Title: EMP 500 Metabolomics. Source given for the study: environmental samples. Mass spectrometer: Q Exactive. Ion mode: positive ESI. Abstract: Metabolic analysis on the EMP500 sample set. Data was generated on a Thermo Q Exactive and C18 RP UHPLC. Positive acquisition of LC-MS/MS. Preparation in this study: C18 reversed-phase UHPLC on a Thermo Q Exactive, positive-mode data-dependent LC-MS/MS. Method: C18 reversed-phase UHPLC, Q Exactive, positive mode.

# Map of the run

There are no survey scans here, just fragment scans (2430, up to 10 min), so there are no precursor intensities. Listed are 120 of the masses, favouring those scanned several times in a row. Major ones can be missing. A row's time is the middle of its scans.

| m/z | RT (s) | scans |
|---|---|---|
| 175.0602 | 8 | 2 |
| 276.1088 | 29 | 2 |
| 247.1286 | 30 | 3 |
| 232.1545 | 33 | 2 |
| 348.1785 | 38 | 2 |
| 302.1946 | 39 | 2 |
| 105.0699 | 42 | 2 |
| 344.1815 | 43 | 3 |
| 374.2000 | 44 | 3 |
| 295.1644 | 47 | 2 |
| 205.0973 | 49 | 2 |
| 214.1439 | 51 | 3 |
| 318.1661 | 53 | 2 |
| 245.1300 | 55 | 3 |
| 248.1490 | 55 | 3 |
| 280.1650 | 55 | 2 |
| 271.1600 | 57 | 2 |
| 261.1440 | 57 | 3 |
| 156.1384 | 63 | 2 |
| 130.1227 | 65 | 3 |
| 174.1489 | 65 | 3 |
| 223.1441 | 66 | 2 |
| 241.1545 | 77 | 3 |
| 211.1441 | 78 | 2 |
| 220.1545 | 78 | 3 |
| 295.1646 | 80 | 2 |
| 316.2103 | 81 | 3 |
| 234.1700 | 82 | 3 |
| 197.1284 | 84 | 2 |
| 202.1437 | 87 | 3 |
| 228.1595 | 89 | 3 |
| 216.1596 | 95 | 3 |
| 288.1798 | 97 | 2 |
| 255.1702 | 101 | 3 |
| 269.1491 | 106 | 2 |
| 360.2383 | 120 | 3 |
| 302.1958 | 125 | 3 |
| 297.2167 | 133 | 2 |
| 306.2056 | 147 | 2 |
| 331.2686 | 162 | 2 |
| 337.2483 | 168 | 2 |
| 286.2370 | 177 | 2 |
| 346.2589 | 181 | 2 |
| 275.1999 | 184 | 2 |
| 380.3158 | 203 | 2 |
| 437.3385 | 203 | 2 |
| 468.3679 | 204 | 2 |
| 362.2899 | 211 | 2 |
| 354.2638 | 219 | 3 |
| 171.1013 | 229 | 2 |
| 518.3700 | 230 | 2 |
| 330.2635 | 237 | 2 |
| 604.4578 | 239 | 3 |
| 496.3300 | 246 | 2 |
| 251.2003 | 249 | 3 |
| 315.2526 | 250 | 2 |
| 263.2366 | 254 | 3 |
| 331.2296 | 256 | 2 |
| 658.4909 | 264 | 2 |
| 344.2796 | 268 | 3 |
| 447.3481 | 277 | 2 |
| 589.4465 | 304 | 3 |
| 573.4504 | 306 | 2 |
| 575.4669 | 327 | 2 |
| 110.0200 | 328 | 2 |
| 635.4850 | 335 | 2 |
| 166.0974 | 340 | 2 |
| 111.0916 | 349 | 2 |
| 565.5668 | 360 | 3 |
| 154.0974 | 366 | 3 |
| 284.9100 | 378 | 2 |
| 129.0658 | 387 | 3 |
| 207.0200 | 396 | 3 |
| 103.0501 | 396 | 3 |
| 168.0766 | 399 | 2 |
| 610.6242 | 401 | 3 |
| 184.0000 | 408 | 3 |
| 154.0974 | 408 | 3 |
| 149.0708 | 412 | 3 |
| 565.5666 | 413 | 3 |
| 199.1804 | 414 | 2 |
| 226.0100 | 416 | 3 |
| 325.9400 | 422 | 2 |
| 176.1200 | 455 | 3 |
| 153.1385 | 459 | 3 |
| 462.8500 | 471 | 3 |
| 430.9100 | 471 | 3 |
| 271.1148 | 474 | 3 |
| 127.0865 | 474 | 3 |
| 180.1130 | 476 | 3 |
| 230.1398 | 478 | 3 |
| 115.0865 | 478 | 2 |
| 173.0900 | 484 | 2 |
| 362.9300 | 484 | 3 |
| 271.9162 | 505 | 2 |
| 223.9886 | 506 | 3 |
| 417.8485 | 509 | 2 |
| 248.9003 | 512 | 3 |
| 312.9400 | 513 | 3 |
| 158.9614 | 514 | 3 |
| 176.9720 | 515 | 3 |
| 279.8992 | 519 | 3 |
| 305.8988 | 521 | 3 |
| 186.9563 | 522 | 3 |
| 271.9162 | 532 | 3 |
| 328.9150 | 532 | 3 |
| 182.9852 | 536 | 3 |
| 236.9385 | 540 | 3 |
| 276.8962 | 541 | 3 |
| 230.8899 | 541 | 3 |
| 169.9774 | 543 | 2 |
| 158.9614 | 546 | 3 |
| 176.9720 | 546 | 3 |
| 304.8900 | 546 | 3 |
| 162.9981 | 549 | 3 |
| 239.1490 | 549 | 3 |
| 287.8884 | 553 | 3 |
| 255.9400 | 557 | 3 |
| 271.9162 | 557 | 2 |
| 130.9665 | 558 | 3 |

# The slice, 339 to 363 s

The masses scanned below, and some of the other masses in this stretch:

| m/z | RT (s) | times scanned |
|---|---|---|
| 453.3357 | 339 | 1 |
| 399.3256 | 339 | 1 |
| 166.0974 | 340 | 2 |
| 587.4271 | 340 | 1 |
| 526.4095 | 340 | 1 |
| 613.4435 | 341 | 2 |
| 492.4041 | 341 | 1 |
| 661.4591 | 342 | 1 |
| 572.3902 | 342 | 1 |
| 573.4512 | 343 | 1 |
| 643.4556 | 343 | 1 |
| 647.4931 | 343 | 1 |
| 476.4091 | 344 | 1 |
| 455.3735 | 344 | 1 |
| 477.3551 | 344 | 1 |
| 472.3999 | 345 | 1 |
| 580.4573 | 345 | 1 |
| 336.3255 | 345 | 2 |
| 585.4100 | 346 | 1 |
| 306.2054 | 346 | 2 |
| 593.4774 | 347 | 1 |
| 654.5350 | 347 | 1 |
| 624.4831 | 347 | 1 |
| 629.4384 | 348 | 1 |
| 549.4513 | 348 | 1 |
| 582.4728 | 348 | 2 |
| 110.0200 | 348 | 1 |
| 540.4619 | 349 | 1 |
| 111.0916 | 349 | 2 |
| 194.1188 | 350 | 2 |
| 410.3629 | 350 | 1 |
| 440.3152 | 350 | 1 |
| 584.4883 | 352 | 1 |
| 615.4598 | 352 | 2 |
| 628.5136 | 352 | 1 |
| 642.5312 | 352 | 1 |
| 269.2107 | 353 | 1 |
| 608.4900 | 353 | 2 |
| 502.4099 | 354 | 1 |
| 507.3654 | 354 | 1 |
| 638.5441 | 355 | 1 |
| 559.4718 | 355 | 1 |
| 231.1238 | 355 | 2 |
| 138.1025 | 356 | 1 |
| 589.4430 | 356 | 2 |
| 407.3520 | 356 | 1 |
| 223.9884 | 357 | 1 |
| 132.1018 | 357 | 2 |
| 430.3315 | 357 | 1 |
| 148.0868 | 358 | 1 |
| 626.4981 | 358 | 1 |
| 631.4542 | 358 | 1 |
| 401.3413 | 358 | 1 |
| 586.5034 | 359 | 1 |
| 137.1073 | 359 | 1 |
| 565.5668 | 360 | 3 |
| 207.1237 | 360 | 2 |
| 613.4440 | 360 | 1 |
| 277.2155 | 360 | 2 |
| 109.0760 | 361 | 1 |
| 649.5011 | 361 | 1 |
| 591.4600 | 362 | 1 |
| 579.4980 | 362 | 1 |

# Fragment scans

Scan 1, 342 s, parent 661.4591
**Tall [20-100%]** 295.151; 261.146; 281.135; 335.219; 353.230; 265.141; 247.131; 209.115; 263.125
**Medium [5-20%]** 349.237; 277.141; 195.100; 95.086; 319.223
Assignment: By mass alone: 95.086 C7H11+.

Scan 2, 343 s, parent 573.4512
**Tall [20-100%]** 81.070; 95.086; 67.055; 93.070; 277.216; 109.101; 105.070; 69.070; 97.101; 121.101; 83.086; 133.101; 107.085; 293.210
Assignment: Ion C36H61O5+; neutral C36H60O5, RDBE 7; structure open.
Peak formulas, by exact mass: 293.210 = C18H29O3+ | 277.216 = C18H29O2+ | 133.101 = C10H13+ | 109.101 = C8H13+ | 107.085 = C8H11+ | 105.070 = C8H9+ | 97.101 = C7H13+ | 95.086 = C7H11+ | 93.070 = C7H9+ | 83.086 = C6H11+ | 81.070 = C6H9+ | 69.070 = C5H9+ | 67.055 = C5H7+

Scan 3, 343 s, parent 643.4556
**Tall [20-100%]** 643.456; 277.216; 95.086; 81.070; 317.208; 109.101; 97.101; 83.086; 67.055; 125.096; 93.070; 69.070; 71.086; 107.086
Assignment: Ion formula probably C39H63O7+. Estimated probability 0.57.
Peak formulas, by exact mass: 643.456 = C39H63O7+ (precursor) | 277.216 = C18H29O2+ | 125.096 = C8H13O+ | 109.101 = C8H13+ | 107.086 = C8H11+ | 97.101 = C7H13+ | 95.086 = C7H11+ | 93.070 = C7H9+ | 83.086 = C6H11+ | 81.070 = C6H9+ | 71.086 = C5H11+ | 69.070 = C5H9+ | 67.055 = C5H7+

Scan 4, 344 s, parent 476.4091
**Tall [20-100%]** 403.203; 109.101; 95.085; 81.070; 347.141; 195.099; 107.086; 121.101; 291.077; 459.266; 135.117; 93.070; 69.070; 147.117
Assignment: Composition C30H54NO3+; not identified further. Estimated probability 0.96.
Peak formulas, by exact mass: 147.117 = C11H15+ | 135.117 = C10H15+ | 109.101 = C8H13+ | 107.086 = C8H11+ | 95.085 = C7H11+ | 93.070 = C7H9+ | 81.070 = C6H9+ | 69.070 = C5H9+

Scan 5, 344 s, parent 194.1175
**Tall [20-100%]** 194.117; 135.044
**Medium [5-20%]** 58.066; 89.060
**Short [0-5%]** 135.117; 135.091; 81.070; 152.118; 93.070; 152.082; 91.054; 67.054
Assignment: Composition C11H16NO2+; not identified further. Estimated probability 1.00.
Peak formulas, by exact mass: 194.117 = C11H16NO2+ (precursor) | 135.117 = C10H15+ (CHNO2 lost) | 135.044 = C8H7O2+ (C3H9N lost) | 93.070 = C7H9+ | 91.054 = C7H7+ | 81.070 = C6H9+ | 67.054 = C5H7+ | 58.066 = C3H8N+
Ranked candidates for C11H16NO2 [M]+: (4-carboxyphenyl)methyl-trimethylazanium, C[N+](C)(C)Cc1ccc(C(=O)O)cc1, p=0.15 | other, p=0.85

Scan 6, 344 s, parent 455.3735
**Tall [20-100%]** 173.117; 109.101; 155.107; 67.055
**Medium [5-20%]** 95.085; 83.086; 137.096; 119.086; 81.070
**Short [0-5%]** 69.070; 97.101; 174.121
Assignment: Ion formula probably C27H51O5+. This ion alone may not settle the call. Estimated probability 0.69.
Peak formulas, by exact mass: 173.117 = C9H17O3+ | 155.107 = C9H15O2+ | 137.096 = C9H13O+ | 119.086 = C9H11+ | 109.101 = C8H13+ | 97.101 = C7H13+ | 95.085 = C7H11+ | 83.086 = C6H11+ | 81.070 = C6H9+ | 69.070 = C5H9+ | 67.055 = C5H7+

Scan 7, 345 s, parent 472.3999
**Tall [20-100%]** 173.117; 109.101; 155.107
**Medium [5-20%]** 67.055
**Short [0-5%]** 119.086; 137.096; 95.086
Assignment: Formula candidates: C27H54NO5+, score 0.84. Under C27H54NO5+: fragment formulas: 173.117 C9H17O3+, 155.107 C9H15O2+, 137.096 C9H13O+, 119.086 C9H11+, 109.101 C8H13+, 95.086 C7H11+, 67.055 C5H7+.

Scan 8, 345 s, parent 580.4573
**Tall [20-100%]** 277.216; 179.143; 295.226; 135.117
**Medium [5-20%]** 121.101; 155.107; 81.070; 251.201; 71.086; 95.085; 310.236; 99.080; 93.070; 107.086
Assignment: Ion formula probably C34H62NO6+. Estimated probability 0.61.
Peak formulas, by exact mass: 310.236 = C18H32NO3+ | 295.226 = C18H31O3+ | 277.216 = C18H29O2+ | 251.201 = C16H27O2+ | 179.143 = C12H19O+ | 155.107 = C9H15O2+ | 135.117 = C10H15+ | 107.086 = C8H11+ | 99.080 = C6H11O+ | 95.085 = C7H11+ | 93.070 = C7H9+ | 81.070 = C6H9+ | 71.086 = C5H11+

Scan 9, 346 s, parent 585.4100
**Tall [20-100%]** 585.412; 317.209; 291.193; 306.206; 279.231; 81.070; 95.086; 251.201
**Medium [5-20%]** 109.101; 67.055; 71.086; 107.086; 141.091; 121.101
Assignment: By mass alone: 141.091 C8H13O2+, 109.101 C8H13+, 107.086 C8H11+, 95.086 C7H11+, 81.070 C6H9+, 71.086 C5H11+, 67.055 C5H7+. Formula candidates: C31H57N2O8+, score 0.23.

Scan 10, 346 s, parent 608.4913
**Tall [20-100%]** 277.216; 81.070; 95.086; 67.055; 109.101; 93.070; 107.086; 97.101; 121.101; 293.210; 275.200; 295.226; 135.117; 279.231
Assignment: By mass alone: 135.117 C10H15+, 109.101 C8H13+, 107.086 C8H11+, 97.101 C7H13+, 95.086 C7H11+, 93.070 C7H9+, 81.070 C6H9+, 67.055 C5H7+. Formula candidates: C33H70NO6S+, score 0.13.

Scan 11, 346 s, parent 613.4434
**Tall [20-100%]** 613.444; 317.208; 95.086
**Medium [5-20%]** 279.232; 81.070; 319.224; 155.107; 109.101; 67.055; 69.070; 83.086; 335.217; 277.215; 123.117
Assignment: C38H61O6+; most likely C38H60O6 as [M+H]+. No structure assigned. A better scan would help confirm this. Estimated probability 0.74.
Peak formulas, by exact mass: 613.444 = C38H61O6+ (precursor) | 279.232 = C18H31O2+ | 277.215 = C18H29O2+ | 155.107 = C9H15O2+ | 123.117 = C9H15+ | 109.101 = C8H13+ | 95.086 = C7H11+ | 83.086 = C6H11+ | 81.070 = C6H9+ | 69.070 = C5H9+ | 67.055 = C5H7+

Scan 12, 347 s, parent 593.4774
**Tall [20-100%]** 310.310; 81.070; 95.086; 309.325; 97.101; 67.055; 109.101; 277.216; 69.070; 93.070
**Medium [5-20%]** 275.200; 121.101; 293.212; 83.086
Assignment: Ion formula probably C36H65O6+. Estimated probability 0.50.
Peak formulas, by exact mass: 293.212 = C18H29O3+ | 277.216 = C18H29O2+ | 275.200 = C18H27O2+ | 109.101 = C8H13+ | 97.101 = C7H13+ | 95.086 = C7H11+ | 93.070 = C7H9+ | 83.086 = C6H11+ | 81.070 = C6H9+ | 69.070 = C5H9+ | 67.055 = C5H7+

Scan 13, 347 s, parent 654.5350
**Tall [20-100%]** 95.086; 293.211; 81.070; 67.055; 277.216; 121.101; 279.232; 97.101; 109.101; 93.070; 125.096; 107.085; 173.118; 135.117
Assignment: By mass alone: 173.118 C9H17O3+, 135.117 C10H15+, 125.096 C8H13O+, 109.101 C8H13+, 107.085 C8H11+, 97.101 C7H13+, 95.086 C7H11+, 93.070 C7H9+, 81.070 C6H9+, 67.055 C5H7+.

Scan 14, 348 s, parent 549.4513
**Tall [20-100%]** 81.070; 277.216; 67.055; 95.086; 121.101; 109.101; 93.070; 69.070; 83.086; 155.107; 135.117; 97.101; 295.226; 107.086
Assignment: C34H61O5+; most likely C34H60O5 as [M+H]+. No structure assigned. Estimated probability 0.83.
Peak formulas, by exact mass: 295.226 = C18H31O3+ | 277.216 = C18H29O2+ | 155.107 = C9H15O2+ | 135.117 = C10H15+ | 109.101 = C8H13+ | 107.086 = C8H11+ | 97.101 = C7H13+ | 95.086 = C7H11+ | 93.070 = C7H9+ | 83.086 = C6H11+ | 81.070 = C6H9+ | 69.070 = C5H9+ | 67.055 = C5H7+

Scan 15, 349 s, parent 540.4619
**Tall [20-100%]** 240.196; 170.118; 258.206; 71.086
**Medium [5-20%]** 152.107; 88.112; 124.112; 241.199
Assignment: Ion formula probably C32H62NO5+. Estimated probability 0.83.
Peak formulas, by exact mass: 258.206 = C14H28NO3+ | 240.196 = C14H26NO2+ | 170.118 = C9H16NO2+ | 152.107 = C9H14NO+ | 124.112 = C8H14N+ | 88.112 = C5H14N+ | 71.086 = C5H11+

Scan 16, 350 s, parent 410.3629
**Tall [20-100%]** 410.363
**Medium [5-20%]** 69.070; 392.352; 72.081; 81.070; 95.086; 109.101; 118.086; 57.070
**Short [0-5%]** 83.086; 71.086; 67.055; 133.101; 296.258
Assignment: C25H48NO3+; most likely C25H47NO3 as [M+H]+. No structure assigned. Estimated probability 0.84.
Peak formulas, by exact mass: 410.363 = C25H48NO3+ (precursor) | 392.352 = C25H46NO2+ (H2O lost) | 296.258 = C18H34NO2+ | 133.101 = C10H13+ | 118.086 = C5H12NO2+ | 109.101 = C8H13+ | 95.086 = C7H11+ | 83.086 = C6H11+ | 81.070 = C6H9+ | 72.081 = C4H10N+ | 71.086 = C5H11+ | 69.070 = C5H9+ | 67.055 = C5H7+ | 57.070 = C4H9+

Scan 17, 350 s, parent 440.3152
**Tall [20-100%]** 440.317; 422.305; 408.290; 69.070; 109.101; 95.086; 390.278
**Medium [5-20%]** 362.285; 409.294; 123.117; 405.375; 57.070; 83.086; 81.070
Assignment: Composition C28H42NO3+; not identified further. Estimated probability 0.96.
Peak formulas, by exact mass: 440.317 = C28H42NO3+ (precursor) | 422.305 = C28H40NO2+ (H2O lost) | 408.290 = C27H38NO2+ (CH4O lost) | 390.278 = C27H36NO+ | 362.285 = C26H36N+ (C2H6O3 lost) | 123.117 = C9H15+ | 109.101 = C8H13+ | 95.086 = C7H11+ | 83.086 = C6H11+ | 81.070 = C6H9+ | 69.070 = C5H9+ | 57.070 = C4H9+

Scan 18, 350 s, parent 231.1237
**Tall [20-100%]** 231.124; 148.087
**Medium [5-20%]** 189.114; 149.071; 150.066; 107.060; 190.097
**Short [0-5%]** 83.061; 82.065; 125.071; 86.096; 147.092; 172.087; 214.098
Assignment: Composition C12H15N4O+; not identified further. Estimated probability 1.00.
Peak formulas, by exact mass: 231.124 = C12H15N4O+ (precursor) | 214.098 = C12H12N3O+ (NH3 lost) | 190.097 = C10H12N3O+ (C2H3N lost) | 189.114 = C10H13N4+ (C2H2O lost) | 172.087 = C10H10N3+ (C2H5NO lost) | 150.066 = C7H8N3O+ (C5H7N lost) | 149.071 = C8H9N2O+ (C4H6N2 lost) | 148.087 = C8H10N3+ (C4H5NO lost) | 147.092 = C9H11N2+ (C3H4N2O lost) | 125.071 = C6H9N2O+ | 107.060 = C6H7N2+ | 83.061 = C4H7N2+ | 82.065 = C5H8N+

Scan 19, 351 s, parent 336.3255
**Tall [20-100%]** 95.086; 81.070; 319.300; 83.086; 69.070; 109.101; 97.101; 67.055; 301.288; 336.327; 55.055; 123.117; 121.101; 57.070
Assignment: Tentatively the lipid FA 22:2 amide (C22H41NO, [M+H]+). Estimated probability 0.61.
Peak formulas, by exact mass: 336.327 = C22H42NO+ (precursor) | 319.300 = C22H39O+ (NH3 lost) | 301.288 = C22H37+ (H2O + NH3 lost) | 123.117 = C9H15+ | 109.101 = C8H13+ | 97.101 = C7H13+ | 95.086 = C7H11+ | 83.086 = C6H11+ | 81.070 = C6H9+ | 69.070 = C5H9+ | 67.055 = C5H7+ | 57.070 = C4H9+ | 55.055 = C4H7+

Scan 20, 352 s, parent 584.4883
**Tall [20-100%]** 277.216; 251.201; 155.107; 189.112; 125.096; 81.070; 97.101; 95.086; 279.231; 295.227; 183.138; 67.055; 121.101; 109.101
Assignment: Formula candidates: C34H66NO6+, score 0.85. If right, neutral C34H62O6, [M+NH4]+. Under C34H66NO6+: peaks explained: 295.227 C18H31O3+, 279.231 C18H31O2+, 277.216 C18H29O2+, 251.201 C16H27O2+, 189.112 C9H17O4+, 183.138 C11H19O2+, 155.107 C9H15O2+, 125.096 C8H13O+, 109.101 C8H13+, 97.101 C7H13+, 95.086 C7H11+, 81.070 C6H9+, 67.055 C5H7+.

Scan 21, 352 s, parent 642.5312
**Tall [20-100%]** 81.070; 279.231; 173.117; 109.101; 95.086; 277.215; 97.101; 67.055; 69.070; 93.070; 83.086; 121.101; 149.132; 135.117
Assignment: Formula candidates: C37H72NO7+, score 0.60. Under C37H72NO7+: peaks explained: 279.231 C18H31O2+, 277.215 C18H29O2+, 173.117 C9H17O3+, 149.132 C11H17+, 135.117 C10H15+, 109.101 C8H13+, 97.101 C7H13+, 95.086 C7H11+, 93.070 C7H9+, 83.086 C6H11+, 81.070 C6H9+, 69.070 C5H9+, 67.055 C5H7+.

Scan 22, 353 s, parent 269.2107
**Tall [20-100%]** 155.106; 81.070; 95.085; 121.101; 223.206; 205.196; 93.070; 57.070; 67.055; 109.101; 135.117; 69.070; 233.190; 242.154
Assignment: Level 3: related to the [M+H-H2O]+ ion of 8-hydroxy-8-(3-octyloxiran-2-yl)octanoic acid, CCCCCCCCC1OC1C(O)CCCCCCC(=O)O, with -C2H4 (-28.0313 Da). That gives C16H29O3+. The formula is firmer than the structure.
Peak formulas, by exact mass: 233.190 = C16H25O+ (2 H2O lost) | 223.206 = C15H27O+ (CH2O2 lost) | 205.196 = C15H25+ (CH2O2 + H2O lost) | 155.106 = C9H15O2+ | 135.117 = C10H15+ | 109.101 = C8H13+ | 95.085 = C7H11+ | 93.070 = C7H9+ | 81.070 = C6H9+ | 69.070 = C5H9+ | 67.055 = C5H7+ | 57.070 = C4H9+

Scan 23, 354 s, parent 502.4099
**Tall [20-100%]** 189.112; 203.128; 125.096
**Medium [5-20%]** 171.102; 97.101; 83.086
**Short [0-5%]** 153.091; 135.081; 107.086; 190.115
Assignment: C28H56NO6+; most likely C28H52O6 as [M+NH4]+. No structure assigned. Estimated probability 0.99. Likely class: Fatty Acyls.
Peak formulas, by exact mass: 203.128 = C10H19O4+ | 189.112 = C9H17O4+ | 171.102 = C9H15O3+ | 153.091 = C9H13O2+ | 135.081 = C9H11O+ | 125.096 = C8H13O+ | 107.086 = C8H11+ | 97.101 = C7H13+ | 83.086 = C6H11+

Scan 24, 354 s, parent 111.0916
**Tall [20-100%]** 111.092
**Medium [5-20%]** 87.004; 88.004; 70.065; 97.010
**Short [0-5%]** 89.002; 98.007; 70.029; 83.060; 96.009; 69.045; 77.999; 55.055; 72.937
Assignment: Composition C6H11N2+; not identified further. A better scan would help confirm this.

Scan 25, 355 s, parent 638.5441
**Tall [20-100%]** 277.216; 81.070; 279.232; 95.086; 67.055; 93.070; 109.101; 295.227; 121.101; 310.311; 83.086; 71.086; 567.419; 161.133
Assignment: By mass alone: 161.133 C12H17+, 109.101 C8H13+, 95.086 C7H11+, 93.070 C7H9+, 83.086 C6H11+, 81.070 C6H9+, 71.086 C5H11+, 67.055 C5H7+.

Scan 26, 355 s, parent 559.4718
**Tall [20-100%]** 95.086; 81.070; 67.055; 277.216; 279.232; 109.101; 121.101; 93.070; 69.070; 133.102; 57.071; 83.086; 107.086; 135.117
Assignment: Ion formula probably C36H63O4+. Estimated probability 0.82.
Peak formulas, by exact mass: 279.232 = C18H31O2+ | 277.216 = C18H29O2+ | 135.117 = C10H15+ | 133.102 = C10H13+ | 109.101 = C8H13+ | 107.086 = C8H11+ | 95.086 = C7H11+ | 93.070 = C7H9+ | 83.086 = C6H11+ | 81.070 = C6H9+ | 69.070 = C5H9+ | 67.055 = C5H7+ | 57.071 = C4H9+

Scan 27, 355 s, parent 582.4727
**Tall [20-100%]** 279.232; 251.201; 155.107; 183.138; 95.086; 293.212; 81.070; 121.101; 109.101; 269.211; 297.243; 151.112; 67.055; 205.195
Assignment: Formula candidates: C34H64NO6+, score 0.86. If right, neutral C34H60O6, [M+NH4]+. Under C34H64NO6+: fragments: 297.243 C18H33O3+, 293.212 C18H29O3+, 279.232 C18H31O2+, 269.211 C16H29O3+, 251.201 C16H27O2+, 205.195 C15H25+, 183.138 C11H19O2+, 155.107 C9H15O2+, 151.112 C10H15O+, 109.101 C8H13+, 95.086 C7H11+, 81.070 C6H9+, 67.055 C5H7+.

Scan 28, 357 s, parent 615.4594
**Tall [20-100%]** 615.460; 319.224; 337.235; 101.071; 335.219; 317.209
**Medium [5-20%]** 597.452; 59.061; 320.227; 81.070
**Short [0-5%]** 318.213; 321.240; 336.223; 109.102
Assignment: Ion formula probably C36H64NaO6+. Estimated probability 0.79.
Peak formulas, by exact mass: 615.460 = C36H64NaO6+ (precursor) | 597.452 = C36H62NaO5+ (H2O lost) | 337.235 = C18H34NaO4+ | 335.219 = C18H32NaO4+ | 321.240 = C18H34NaO3+ | 319.224 = C18H32NaO3+ | 317.209 = C18H30NaO3+ | 109.102 = C8H13+ | 81.070 = C6H9+

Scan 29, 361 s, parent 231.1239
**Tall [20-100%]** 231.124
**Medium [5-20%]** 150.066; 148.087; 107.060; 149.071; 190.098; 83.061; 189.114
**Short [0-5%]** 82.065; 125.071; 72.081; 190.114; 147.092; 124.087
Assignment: Composition C12H15N4O+; not identified further. Estimated probability 1.00.
Peak formulas, by exact mass: 231.124 = C12H15N4O+ (precursor) | 190.098 = C10H12N3O+ (C2H3N lost) | 189.114 = C10H13N4+ (C2H2O lost) | 150.066 = C7H8N3O+ (C5H7N lost) | 149.071 = C8H9N2O+ (C4H6N2 lost) | 148.087 = C8H10N3+ (C4H5NO lost) | 147.092 = C9H11N2+ (C3H4N2O lost) | 125.071 = C6H9N2O+ | 124.087 = C6H10N3+ | 107.060 = C6H7N2+ | 83.061 = C4H7N2+ | 82.065 = C5H8N+ | 72.081 = C4H10N+

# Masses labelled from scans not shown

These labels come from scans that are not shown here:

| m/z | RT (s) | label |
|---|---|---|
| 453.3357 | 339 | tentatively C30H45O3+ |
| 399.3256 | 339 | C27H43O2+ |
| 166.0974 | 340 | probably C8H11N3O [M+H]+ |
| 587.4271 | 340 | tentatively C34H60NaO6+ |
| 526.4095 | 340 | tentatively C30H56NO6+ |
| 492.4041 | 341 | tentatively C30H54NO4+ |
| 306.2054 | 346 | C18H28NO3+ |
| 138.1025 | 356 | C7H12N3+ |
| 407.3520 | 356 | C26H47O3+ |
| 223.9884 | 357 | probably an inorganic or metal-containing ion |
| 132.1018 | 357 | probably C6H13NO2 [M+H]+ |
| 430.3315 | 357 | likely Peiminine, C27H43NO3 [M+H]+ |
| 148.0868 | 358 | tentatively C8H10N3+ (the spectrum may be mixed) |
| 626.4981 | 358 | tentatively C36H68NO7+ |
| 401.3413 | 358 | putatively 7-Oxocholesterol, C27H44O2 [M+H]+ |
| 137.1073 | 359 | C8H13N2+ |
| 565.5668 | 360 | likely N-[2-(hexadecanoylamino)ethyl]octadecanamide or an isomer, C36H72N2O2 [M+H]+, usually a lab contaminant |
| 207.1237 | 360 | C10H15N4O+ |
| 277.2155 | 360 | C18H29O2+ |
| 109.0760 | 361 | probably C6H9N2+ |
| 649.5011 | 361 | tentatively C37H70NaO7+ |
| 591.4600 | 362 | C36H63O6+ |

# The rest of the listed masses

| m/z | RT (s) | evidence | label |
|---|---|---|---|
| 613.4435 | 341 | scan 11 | probably C38H60O6 [M+H]+ |
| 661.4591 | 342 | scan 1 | unlabelled |
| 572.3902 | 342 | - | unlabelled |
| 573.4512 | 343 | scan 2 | C36H61O5+ |
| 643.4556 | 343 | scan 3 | tentatively C39H63O7+ |
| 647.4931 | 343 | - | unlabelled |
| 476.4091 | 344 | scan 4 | C30H54NO3+ |
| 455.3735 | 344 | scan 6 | tentatively C27H51O5+ |
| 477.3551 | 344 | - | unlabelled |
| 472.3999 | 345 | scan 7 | unlabelled |
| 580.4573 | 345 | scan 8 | tentatively C34H62NO6+ |
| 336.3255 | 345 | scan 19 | tentatively FA 22:2 amide, C22H41NO [M+H]+, usually a lab contaminant |
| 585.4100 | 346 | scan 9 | unlabelled |
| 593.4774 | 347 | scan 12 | tentatively C36H65O6+ |
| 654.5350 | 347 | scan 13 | unlabelled |
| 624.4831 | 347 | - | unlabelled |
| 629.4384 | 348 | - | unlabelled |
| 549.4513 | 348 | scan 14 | probably C34H60O5 [M+H]+ |
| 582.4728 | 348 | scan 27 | unlabelled |
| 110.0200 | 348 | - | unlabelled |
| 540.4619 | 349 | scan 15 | tentatively C32H62NO5+ |
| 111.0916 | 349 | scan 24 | probably C6H11N2+ |
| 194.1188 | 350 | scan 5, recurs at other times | C11H16NO2+ (perhaps background, or a peak's tail) |
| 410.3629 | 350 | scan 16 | probably C25H47NO3 [M+H]+ |
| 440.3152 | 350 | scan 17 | C28H42NO3+ |
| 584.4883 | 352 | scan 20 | unlabelled |
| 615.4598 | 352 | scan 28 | tentatively C36H64NaO6+ |
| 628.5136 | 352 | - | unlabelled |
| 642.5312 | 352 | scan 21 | unlabelled |
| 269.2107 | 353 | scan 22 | C16H29O3+ |
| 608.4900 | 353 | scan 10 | unlabelled |
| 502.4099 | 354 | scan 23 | probably C28H52O6 [M+NH4]+ |
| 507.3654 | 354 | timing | probably [M+Na]+ of the molecule that gives 502.4099 (C28H52O6) |
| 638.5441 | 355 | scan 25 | unlabelled |
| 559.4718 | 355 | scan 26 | tentatively C36H63O4+ |
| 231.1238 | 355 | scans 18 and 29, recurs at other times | C12H15N4O+ (perhaps background, or a peak's tail) |
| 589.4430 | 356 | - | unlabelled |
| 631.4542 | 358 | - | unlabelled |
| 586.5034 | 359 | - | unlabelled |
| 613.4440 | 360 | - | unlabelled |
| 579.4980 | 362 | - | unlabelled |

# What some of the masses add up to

- At 354 s, 2 masses probably come from one molecule, C28H52O6: 502.4099 [M+NH4]+ and 507.3654 [M+Na]+.